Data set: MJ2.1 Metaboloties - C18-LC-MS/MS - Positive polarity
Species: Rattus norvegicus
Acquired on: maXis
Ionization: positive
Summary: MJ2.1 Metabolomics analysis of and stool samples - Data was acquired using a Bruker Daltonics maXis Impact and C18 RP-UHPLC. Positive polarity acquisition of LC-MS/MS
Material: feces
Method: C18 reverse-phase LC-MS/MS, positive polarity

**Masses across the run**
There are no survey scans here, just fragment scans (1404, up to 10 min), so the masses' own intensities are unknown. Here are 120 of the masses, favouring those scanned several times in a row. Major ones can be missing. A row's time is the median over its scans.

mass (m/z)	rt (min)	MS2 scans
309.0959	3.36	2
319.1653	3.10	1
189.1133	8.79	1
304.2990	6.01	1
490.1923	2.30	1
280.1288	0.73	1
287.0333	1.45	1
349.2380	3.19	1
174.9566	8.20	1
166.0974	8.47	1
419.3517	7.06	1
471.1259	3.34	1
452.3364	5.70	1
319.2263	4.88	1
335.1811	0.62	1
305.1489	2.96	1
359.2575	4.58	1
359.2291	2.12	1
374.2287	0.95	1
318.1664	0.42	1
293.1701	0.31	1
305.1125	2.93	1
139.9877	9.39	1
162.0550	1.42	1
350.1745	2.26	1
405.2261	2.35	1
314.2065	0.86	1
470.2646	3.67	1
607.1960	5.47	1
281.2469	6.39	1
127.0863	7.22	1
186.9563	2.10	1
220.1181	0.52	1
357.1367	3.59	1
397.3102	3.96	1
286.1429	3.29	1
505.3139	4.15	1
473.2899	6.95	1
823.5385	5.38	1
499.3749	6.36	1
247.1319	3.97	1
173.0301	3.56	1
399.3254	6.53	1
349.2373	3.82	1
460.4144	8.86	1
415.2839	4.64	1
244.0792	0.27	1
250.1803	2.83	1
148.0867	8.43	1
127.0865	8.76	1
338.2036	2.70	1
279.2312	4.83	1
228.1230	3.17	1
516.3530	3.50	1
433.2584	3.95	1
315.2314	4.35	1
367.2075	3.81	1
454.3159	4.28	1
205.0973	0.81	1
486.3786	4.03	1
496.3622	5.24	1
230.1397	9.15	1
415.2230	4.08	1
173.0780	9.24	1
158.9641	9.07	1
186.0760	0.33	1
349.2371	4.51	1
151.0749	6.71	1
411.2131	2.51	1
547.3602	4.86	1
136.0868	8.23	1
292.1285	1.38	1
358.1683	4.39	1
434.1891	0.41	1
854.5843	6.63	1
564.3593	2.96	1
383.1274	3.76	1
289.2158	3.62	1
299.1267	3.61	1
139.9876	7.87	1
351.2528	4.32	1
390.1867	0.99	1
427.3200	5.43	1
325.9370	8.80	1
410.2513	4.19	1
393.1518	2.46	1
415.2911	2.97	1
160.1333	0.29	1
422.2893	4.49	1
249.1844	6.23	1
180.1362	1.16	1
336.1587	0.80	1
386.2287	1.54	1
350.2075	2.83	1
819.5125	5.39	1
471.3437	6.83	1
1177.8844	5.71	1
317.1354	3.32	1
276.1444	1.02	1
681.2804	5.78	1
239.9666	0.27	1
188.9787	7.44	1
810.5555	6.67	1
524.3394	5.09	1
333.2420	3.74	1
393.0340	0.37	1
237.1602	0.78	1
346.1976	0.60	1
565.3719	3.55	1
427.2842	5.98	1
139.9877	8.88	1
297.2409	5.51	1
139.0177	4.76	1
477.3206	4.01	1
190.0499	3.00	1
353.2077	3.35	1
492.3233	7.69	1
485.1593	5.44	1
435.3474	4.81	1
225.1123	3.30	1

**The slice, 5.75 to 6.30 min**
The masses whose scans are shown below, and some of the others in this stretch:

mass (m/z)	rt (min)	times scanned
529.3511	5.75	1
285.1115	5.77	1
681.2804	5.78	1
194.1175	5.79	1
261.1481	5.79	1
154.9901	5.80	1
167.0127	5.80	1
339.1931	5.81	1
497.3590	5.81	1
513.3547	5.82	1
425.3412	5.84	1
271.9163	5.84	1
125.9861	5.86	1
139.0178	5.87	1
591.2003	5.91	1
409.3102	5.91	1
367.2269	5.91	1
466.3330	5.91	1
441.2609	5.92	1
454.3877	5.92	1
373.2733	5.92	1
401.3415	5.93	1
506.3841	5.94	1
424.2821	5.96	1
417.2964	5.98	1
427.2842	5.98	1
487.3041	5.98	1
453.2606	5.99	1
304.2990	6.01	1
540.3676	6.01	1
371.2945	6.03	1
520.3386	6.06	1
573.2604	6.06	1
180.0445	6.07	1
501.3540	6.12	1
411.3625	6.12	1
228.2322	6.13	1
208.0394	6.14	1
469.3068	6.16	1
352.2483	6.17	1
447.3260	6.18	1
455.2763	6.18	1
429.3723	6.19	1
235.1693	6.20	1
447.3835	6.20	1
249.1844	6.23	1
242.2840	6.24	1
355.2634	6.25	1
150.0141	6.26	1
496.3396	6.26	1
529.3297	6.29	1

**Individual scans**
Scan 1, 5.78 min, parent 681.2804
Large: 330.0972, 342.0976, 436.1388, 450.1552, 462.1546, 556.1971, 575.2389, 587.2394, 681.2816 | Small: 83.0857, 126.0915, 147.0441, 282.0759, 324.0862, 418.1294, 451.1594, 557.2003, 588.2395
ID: Ion formula probably C39H41N2O9+.
Peak assignments:
- 83.0857: C6H11+
- 126.0915: C7H12NO+
- 147.0441: C9H7O2+
- 282.0759: C16H12NO4+
- 324.0862: C18H14NO5+
- 330.0972: C17H16NO6+
- 342.0976: C18H16NO6+
- 418.1294: C24H20NO6+
- 436.1388: C24H22NO7+
- 450.1552: C25H24NO7+
- 462.1546: C26H24NO7+
- 556.1971: C32H30NO8+
- 575.2389: C32H35N2O8+
- 587.2394: C33H35N2O8+
- 588.2395: C37H34NO6+
- 681.2816: precursor

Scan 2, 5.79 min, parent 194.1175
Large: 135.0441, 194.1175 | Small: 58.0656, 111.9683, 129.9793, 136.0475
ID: Tentatively (4-carboxyphenyl)methyl-trimethylazanium, C[N+](C)(C)Cc1ccc(C(=O)O)cc1 (C11H16NO2, [M]+).
Chance of each structure for C11H16NO2 [M]+:
- 0.58 (4-carboxyphenyl)methyl-trimethylazanium, C[N+](C)(C)Cc1ccc(C(=O)O)cc1
- 0.06 (3-carboxyphenyl)methyl-trimethylazanium, C[N+](C)(C)Cc1cccc(C(=O)O)c1
- 0.36 other
Peak assignments:
- 58.0656: C3H8N+
- 135.0441: C8H7O2+
- 194.1175: precursor

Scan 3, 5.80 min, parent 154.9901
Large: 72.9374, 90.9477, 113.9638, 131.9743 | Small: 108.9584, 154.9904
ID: Likely inorganic or metal-containing ion.

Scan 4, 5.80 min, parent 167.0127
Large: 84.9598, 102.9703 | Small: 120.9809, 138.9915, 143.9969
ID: Likely inorganic or metal-containing ion.

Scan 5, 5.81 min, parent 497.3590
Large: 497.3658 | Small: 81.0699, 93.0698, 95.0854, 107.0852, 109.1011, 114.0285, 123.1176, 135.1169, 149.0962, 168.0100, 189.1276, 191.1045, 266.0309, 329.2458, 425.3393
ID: Ranked ion formulas (unconfirmed): C30H50NaO4+ 0.26. Fragments with one fitting formula: 149.0962 C10H13O+, 135.1169 C10H15+, 123.1176 C9H15+, 109.1011 C8H13+, 107.0852 C8H11+, 95.0854 C7H11+, 93.0698 C7H9+, 81.0699 C6H9+.

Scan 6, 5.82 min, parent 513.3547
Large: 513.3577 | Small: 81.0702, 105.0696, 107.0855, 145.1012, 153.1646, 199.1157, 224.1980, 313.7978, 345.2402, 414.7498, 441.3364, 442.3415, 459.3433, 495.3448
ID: Ion C30H50NaO5+, likely [M+Na]+ of C30H50O5; structure open.
Chance of each structure for C30H50O5 [M+Na]+:
- 0.26 Cycloastragenol, CC(C)(O)C1CCC(C)(C2C(O)CC3(C)C4CC(O)C5C(C)(C)C(O)CCC56CC46CCC23C)O1
- 0.07 C=C1C(=CC=C2CCCC3(C)C2CCC3C(C)OCCC(O)C(O)(CC)CC)CC(O)CC1CO
- 0.06 CC(CCCC(C)(C)O)C1CCC2C3=CC=C4CC(O)C(OCCCO)C(O)C4(C)C3CCC21C
- 0.61 other
Peak assignments:
- 81.0702: C6H9+
- 105.0696: C8H9+
- 107.0855: C8H11+
- 145.1012: C11H13+
- 153.1646: C11H21+
- 345.2402: C20H34NaO3+
- 441.3364: C29H45O3+
- 459.3433: C27H48NaO4+
- 495.3448: C30H48NaO4+
- 513.3577: precursor

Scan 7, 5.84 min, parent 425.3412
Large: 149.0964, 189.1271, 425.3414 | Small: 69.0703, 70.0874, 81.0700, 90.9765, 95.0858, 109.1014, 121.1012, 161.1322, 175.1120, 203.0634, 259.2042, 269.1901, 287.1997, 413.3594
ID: The ion is C29H45O2+. Class: Prenol lipids.
Peak assignments:
- 69.0703: C5H9+
- 81.0700: C6H9+
- 95.0858: C7H11+
- 109.1014: C8H13+
- 121.1012: C9H13+
- 149.0964: C10H13O+
- 161.1322: C12H17+
- 175.1120: C12H15O+
- 189.1271: C13H17O+
- 269.1901: C19H25O+
- 287.1997: C19H27O2+
- 425.3414: precursor

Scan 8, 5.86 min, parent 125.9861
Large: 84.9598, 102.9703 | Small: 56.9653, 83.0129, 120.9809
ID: Reads as calcium adduct ion (CaC3H4NO2+).

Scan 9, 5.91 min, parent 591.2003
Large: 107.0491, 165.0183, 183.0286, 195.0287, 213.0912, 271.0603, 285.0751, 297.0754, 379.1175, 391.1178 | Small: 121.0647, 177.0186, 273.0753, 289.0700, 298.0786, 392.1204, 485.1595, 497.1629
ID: Ion C36H31O8+, likely [M+H]+ of C36H30O8; structure open. Class: Diarylheptanoids.
Peak assignments:
- 107.0491: C7H7O+
- 121.0647: C8H9O+
- 165.0183: C8H5O4+
- 177.0186: C9H5O4+
- 183.0286: C8H7O5+
- 195.0287: C9H7O5+
- 213.0912: C14H13O2+
- 271.0603: C15H11O5+
- 273.0753: C15H13O5+
- 285.0751: C16H13O5+
- 289.0700: C15H13O6+
- 297.0754: C17H13O5+
- 379.1175: C22H19O6+
- 391.1178: C23H19O6+
- 485.1595: C29H25O7+

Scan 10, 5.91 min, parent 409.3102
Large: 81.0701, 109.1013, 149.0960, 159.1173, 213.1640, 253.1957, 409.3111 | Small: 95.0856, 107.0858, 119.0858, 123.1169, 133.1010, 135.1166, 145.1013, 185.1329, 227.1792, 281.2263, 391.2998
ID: Precursor ion composition C28H41O2+; no structure assigned.
Peak assignments:
- 81.0701: C6H9+
- 95.0856: C7H11+
- 107.0858: C8H11+
- 109.1013: C8H13+
- 119.0858: C9H11+
- 123.1169: C9H15+
- 133.1010: C10H13+
- 135.1166: C10H15+
- 145.1013: C11H13+
- 149.0960: C10H13O+
- 159.1173: C12H15+
- 185.1329: C14H17+
- 213.1640: C16H21+
- 227.1792: C17H23+
- 253.1957: C19H25+
- 281.2263: C21H29+
- 391.2998: C28H39O+
- 409.3111: precursor

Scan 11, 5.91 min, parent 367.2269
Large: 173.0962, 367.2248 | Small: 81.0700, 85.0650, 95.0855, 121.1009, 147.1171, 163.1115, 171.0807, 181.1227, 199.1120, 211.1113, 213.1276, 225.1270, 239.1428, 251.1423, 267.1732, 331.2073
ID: The ion is C24H31O3+. Class: Steroids and steroid derivatives.
Peak assignments:
- 81.0700: C6H9+
- 85.0650: C5H9O+
- 95.0855: C7H11+
- 121.1009: C9H13+
- 147.1171: C11H15+
- 163.1115: C11H15O+
- 171.0807: C12H11O+
- 173.0962: C12H13O+
- 181.1227: C11H17O2+
- 199.1120: C14H15O+
- 211.1113: C15H15O+
- 213.1276: C15H17O+
- 225.1270: C16H17O+
- 239.1428: C17H19O+
- 251.1423: C18H19O+
- 267.1732: C19H23O+
- 331.2073: C24H27O+
- 367.2248: precursor

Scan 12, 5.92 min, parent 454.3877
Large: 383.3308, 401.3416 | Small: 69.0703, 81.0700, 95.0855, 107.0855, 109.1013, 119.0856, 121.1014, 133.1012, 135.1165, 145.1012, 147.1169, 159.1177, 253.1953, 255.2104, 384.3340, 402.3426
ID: [M+NH4]+ of C27H48O4: 5beta-cholestane-3alpha,7alpha,12alpha,26-tetrol, CC(CO)CCCC(C)C1CCC2C3C(O)CC4CC(O)CCC4(C)C3CC(O)C12C, or an isomer much like it. Class: Steroids and steroid derivatives.
Chance of each structure for C27H48O4 [M+NH4]+:
- 0.42 5beta-cholestane-3alpha,7alpha,12alpha,26-tetrol, CC(CO)CCCC(C)C1CCC2C3C(O)CC4CC(O)CCC4(C)C3CC(O)C12C
- 0.05 5beta-Cholestane-3alpha,7alpha,12alpha,23-tetrol, CC(C)CC(O)CC(C)C1CCC2C3C(O)CC4CC(O)CCC4(C)C3CC(O)C12C
- 0.04 Cholestane-3,7,12,25-tetrol, CC(CCCC(C)(C)O)C1CCC2C3C(O)CC4CC(O)CCC4(C)C3CC(O)C12C
- 0.04 5alpha-Cholestane-3alpha,7alpha,16alpha,26-tetrol, CC(CO)CCCC(C)C1C(O)CC2C3C(O)CC4CC(O)CCC4(C)C3CCC21C
- 0.03 5beta-cholestane-3alpha,7alpha,12alpha,24-tetrol, CC(C)C(O)CCC(C)C1CCC2C3C(O)CC4CC(O)CCC4(C)C3CC(O)C12C
- 0.42 other
Peak assignments:
- 69.0703: C5H9+
- 81.0700: C6H9+
- 95.0855: C7H11+
- 107.0855: C8H11+
- 109.1013: C8H13+
- 119.0856: C9H11+
- 133.1012: C10H13+
- 135.1165: C10H15+
- 145.1012: C11H13+
- 147.1169: C11H15+
- 159.1177: C12H15+
- 383.3308: C27H43O+
- 401.3416: C27H45O2+

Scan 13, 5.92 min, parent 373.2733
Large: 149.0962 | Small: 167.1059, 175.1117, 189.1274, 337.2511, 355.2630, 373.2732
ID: The ion is C24H37O3+.
Peak assignments:
- 149.0962: C10H13O+
- 189.1274: C13H17O+
- 355.2630: C24H35O2+
- 373.2732: precursor

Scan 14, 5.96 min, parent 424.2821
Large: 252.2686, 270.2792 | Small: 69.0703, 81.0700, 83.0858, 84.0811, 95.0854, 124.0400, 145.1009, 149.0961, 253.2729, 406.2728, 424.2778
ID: Level 3: related to LPE O-16:1, with -CH2 (-14.0157 Da). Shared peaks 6, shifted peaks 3. Likely C20H42NO6P, observed as [M+H]+. Reads as one CH2 fewer (demethylated form or lower homolog). Treat the relationship as a lead only.
Peak assignments:
- 69.0703: C5H9+
- 81.0700: C6H9+
- 83.0858: C6H11+
- 84.0811: C5H10N+
- 95.0854: C7H11+
- 252.2686: C17H34N+
- 270.2792: C17H36NO+
- 406.2728: C20H41NO5P+
- 424.2778: precursor

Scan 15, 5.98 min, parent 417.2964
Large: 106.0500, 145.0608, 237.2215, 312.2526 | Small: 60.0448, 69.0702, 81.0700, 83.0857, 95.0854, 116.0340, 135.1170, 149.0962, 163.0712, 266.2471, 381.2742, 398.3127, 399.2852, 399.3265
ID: Ion C21H41N2O6+, likely [M+H]+ of C21H40N2O6; structure open. Class: Carboxylic acids and derivatives.
Chance of each structure for C21H40N2O6 [M+H]+:
- 0.15 CCCCCCCCCCCCCC(O)CC(=O)NCC(=O)NC(CO)C(=O)O (in silico)
- 0.06 CC(C)CCCCCCCCCCC(O)CC(=O)NCC(=O)NC(CO)C(=O)O (in silico)
- 0.79 other
Peak assignments:
- 60.0448: C2H6NO+
- 69.0702: C5H9+
- 81.0700: C6H9+
- 83.0857: C6H11+
- 95.0854: C7H11+
- 106.0500: C3H8NO3+
- 116.0340: C4H6NO3+
- 135.1170: C10H15+
- 145.0608: C5H9N2O3+
- 149.0962: C10H13O+
- 163.0712: C5H11N2O4+
- 237.2215: C16H29O+
- 266.2471: C17H32NO+
- 312.2526: C18H34NO3+
- 381.2742: C21H37N2O4+
- 399.2852: C21H39N2O5+

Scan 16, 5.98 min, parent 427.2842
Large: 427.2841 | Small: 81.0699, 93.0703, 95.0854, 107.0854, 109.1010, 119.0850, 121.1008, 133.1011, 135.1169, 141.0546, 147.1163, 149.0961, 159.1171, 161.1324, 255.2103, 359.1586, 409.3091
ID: Ion formula probably C27H39O4+.
Peak assignments:
- 81.0699: C6H9+
- 93.0703: C7H9+
- 95.0854: C7H11+
- 107.0854: C8H11+
- 109.1010: C8H13+
- 119.0850: C9H11+
- 121.1008: C9H13+
- 133.1011: C10H13+
- 135.1169: C10H15+
- 141.0546: C7H9O3+
- 147.1163: C11H15+
- 149.0961: C10H13O+
- 159.1171: C12H15+
- 161.1324: C12H17+
- 255.2103: C19H27+
- 427.2841: precursor

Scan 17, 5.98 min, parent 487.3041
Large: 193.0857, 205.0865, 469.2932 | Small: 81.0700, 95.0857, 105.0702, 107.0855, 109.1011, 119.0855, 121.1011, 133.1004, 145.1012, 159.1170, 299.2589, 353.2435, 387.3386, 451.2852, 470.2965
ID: The ion is C29H43O6+.
Peak assignments:
- 81.0700: C6H9+
- 95.0857: C7H11+
- 105.0702: C8H9+
- 107.0855: C8H11+
- 109.1011: C8H13+
- 119.0855: C9H11+
- 121.1011: C9H13+
- 133.1004: C10H13+
- 145.1012: C11H13+
- 159.1170: C12H15+
- 193.0857: C11H13O3+
- 205.0865: C12H13O3+
- 299.2589: C18H35O3+
- 451.2852: C29H39O4+
- 469.2932: C29H41O5+

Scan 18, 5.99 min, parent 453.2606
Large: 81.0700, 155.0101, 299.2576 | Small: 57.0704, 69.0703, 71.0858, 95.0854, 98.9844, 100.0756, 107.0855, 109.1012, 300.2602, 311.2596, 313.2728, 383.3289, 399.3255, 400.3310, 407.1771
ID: A weak lead: LPG 15:0, C21H43O9P, [M+H-H2O]+.
Peak assignments:
- 57.0704: C4H9+
- 69.0703: C5H9+
- 71.0858: C5H11+
- 81.0700: C6H9+
- 95.0854: C7H11+
- 98.9844: H4O4P+
- 107.0855: C8H11+
- 109.1012: C8H13+
- 155.0101: C3H8O5P+
- 299.2576: C18H35O3+
- 311.2596: C19H35O3+
- 313.2728: C19H37O3+

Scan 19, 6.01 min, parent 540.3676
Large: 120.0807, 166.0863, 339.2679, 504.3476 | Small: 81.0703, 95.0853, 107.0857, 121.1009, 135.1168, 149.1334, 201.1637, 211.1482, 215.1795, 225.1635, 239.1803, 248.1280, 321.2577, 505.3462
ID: Level 2: Phe-DCA | C33H49NO5 | [M+H]+ | CC(CCC(=O)NC(Cc1ccccc1)C(=O)O)C1CCC2C3CCC4CC(O)CCC4(C)C3CC(O)C12C The spectrum does not separate it from Phenylalanine conjugated chenodeoxycholic acid (CC(CCC(=O)NC(Cc1ccccc1)C(=O)O)C1CCC2C3C(O)CC4CC(O)CCC4(C)C3CCC12C).
Peak assignments:
- 81.0703: C6H9+
- 95.0853: C7H11+
- 107.0857: C8H11+
- 120.0807: C8H10N+
- 121.1009: C9H13+
- 135.1168: C10H15+
- 149.1334: C11H17+
- 166.0863: C9H12NO2+
- 201.1637: C15H21+
- 211.1482: C16H19+
- 215.1795: C16H23+
- 225.1635: C17H21+
- 239.1803: C18H23+
- 248.1280: C14H18NO3+
- 321.2577: C24H33+
- 339.2679: C24H35O+
- 504.3476: C33H46NO3+

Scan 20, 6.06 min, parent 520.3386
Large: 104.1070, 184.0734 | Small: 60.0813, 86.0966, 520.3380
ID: Lipid: LPC 18:2 (C26H50NO7P, [M+H]+).
Peak assignments:
- 86.0966: C5H12N+
- 104.1070: C5H14NO+
- 184.0734: C5H15NO4P+
- 520.3380: precursor

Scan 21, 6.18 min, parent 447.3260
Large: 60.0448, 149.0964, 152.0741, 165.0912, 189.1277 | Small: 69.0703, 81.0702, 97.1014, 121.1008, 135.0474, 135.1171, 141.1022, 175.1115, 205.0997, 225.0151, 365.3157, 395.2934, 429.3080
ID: Fragments with one fitting formula: 149.0964 C10H13O+, 141.1022 C7H13N2O+, 121.1008 C9H13+, 81.0702 C6H9+, 60.0448 C2H6NO+.

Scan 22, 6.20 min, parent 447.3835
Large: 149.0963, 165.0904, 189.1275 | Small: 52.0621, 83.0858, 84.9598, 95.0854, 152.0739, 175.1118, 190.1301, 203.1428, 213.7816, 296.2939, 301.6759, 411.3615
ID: Ion C29H51O3+, likely [M+H]+ of C29H50O3; structure open. Class: Prenol lipids.
Chance of each structure for C29H50O3 [M+H]+:
- 0.07 13-hydroxy-alpha-tocopherol, Cc1c(C)c2c(c(C)c1O)CCC(C)(CCCC(C)CCCC(C)CCCC(C)CO)O2
- 0.05 Cc1c(C)c2c(c(C)c1O)CCC(C)(CCCC(C)CCCC(C)CCCC(C)(C)O)O2
- 0.03 Tocopherylquinone, CC1=C(C)C(=O)C(CCC(C)(O)CCCC(C)CCCC(C)CCCC(C)C)=C(C)C1=O
- 0.85 other
Peak assignments:
- 83.0858: C6H11+
- 95.0854: C7H11+
- 149.0963: C10H13O+
- 165.0904: C10H13O2+
- 175.1118: C12H15O+
- 189.1275: C13H17O+
- 203.1428: C14H19O+
- 411.3615: C29H47O+

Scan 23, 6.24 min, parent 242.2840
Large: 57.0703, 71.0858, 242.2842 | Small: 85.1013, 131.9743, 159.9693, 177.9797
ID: The ion is C16H36N+. Class: Organonitrogen compounds.
Peak assignments:
- 57.0703: C4H9+
- 71.0858: C5H11+
- 85.1013: C6H13+
- 242.2842: precursor

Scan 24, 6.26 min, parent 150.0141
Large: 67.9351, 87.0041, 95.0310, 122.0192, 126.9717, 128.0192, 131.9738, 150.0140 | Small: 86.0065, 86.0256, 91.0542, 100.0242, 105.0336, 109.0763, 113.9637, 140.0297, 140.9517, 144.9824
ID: Mass differences fit CO to 122.0192.

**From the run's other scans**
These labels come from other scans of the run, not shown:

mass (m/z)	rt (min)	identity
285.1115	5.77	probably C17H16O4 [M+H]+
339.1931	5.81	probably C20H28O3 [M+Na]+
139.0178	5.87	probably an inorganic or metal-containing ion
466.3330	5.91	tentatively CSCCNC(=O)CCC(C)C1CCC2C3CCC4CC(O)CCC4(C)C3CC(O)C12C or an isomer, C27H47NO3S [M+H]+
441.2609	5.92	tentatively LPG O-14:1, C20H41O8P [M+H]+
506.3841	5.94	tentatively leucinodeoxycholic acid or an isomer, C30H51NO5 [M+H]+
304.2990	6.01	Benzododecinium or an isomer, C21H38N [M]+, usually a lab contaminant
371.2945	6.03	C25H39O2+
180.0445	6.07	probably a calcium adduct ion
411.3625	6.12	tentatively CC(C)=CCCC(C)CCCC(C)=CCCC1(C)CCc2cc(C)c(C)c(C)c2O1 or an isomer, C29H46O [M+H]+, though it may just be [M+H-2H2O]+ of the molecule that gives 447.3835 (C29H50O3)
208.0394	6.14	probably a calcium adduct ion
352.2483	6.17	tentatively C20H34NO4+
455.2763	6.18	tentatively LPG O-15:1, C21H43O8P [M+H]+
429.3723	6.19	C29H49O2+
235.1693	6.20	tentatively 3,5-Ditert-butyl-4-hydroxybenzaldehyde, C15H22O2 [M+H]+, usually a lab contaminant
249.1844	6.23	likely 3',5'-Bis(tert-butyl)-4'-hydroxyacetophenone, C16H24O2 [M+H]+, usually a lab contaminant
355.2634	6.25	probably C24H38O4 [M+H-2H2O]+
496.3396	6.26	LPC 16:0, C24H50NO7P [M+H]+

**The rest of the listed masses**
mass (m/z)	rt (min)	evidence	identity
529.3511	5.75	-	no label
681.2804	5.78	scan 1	tentatively C39H41N2O9+
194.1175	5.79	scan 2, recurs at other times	tentatively (4-carboxyphenyl)methyl-trimethylazanium, C11H16NO2 [M]+, usually a lab contaminant (perhaps background, or a peak's tail)
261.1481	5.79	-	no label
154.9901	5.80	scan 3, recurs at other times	probably an inorganic or metal-containing ion (perhaps background, or a peak's tail)
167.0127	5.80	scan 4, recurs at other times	probably an inorganic or metal-containing ion (perhaps background, or a peak's tail)
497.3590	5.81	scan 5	no label
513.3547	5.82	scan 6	probably C30H50O5 [M+Na]+
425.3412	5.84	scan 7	C29H45O2+
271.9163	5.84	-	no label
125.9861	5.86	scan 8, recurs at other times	probably a calcium adduct ion (perhaps background, or a peak's tail)
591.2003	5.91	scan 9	probably C36H30O8 [M+H]+
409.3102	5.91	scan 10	C28H41O2+
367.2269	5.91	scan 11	C24H31O3+
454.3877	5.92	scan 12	5beta-cholestane-3alpha,7alpha,12alpha,26-tetrol or an isomer, C27H48O4 [M+NH4]+
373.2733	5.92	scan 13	C24H37O3+
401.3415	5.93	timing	probably [M+H-2H2O]+ of the molecule that gives 454.3877 (C27H48O4)
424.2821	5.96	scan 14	probably C20H42NO6P [M+H]+
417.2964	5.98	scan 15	probably C21H40N2O6 [M+H]+
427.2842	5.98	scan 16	tentatively C27H39O4+
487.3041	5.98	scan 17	C29H43O6+
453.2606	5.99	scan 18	tentatively LPG 15:0, C21H43O9P [M+H-H2O]+
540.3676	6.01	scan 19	putatively Phe-DCA or an isomer, C33H49NO5 [M+H]+
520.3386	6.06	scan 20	LPC 18:2, C26H50NO7P [M+H]+
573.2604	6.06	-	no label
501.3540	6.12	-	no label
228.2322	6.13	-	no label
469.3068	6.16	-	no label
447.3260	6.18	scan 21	no label
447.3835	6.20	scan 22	probably C29H50O3 [M+H]+
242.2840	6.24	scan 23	C16H36N+
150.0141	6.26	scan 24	no label
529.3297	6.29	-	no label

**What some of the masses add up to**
- At 5.92 min, 2 masses probably come from one molecule, 5beta-cholestane-3alpha,7alpha,12alpha,26-tetrol or an isomer (C27H48O4): 454.3877 [M+NH4]+ and 401.3415 [M+H-2H2O]+.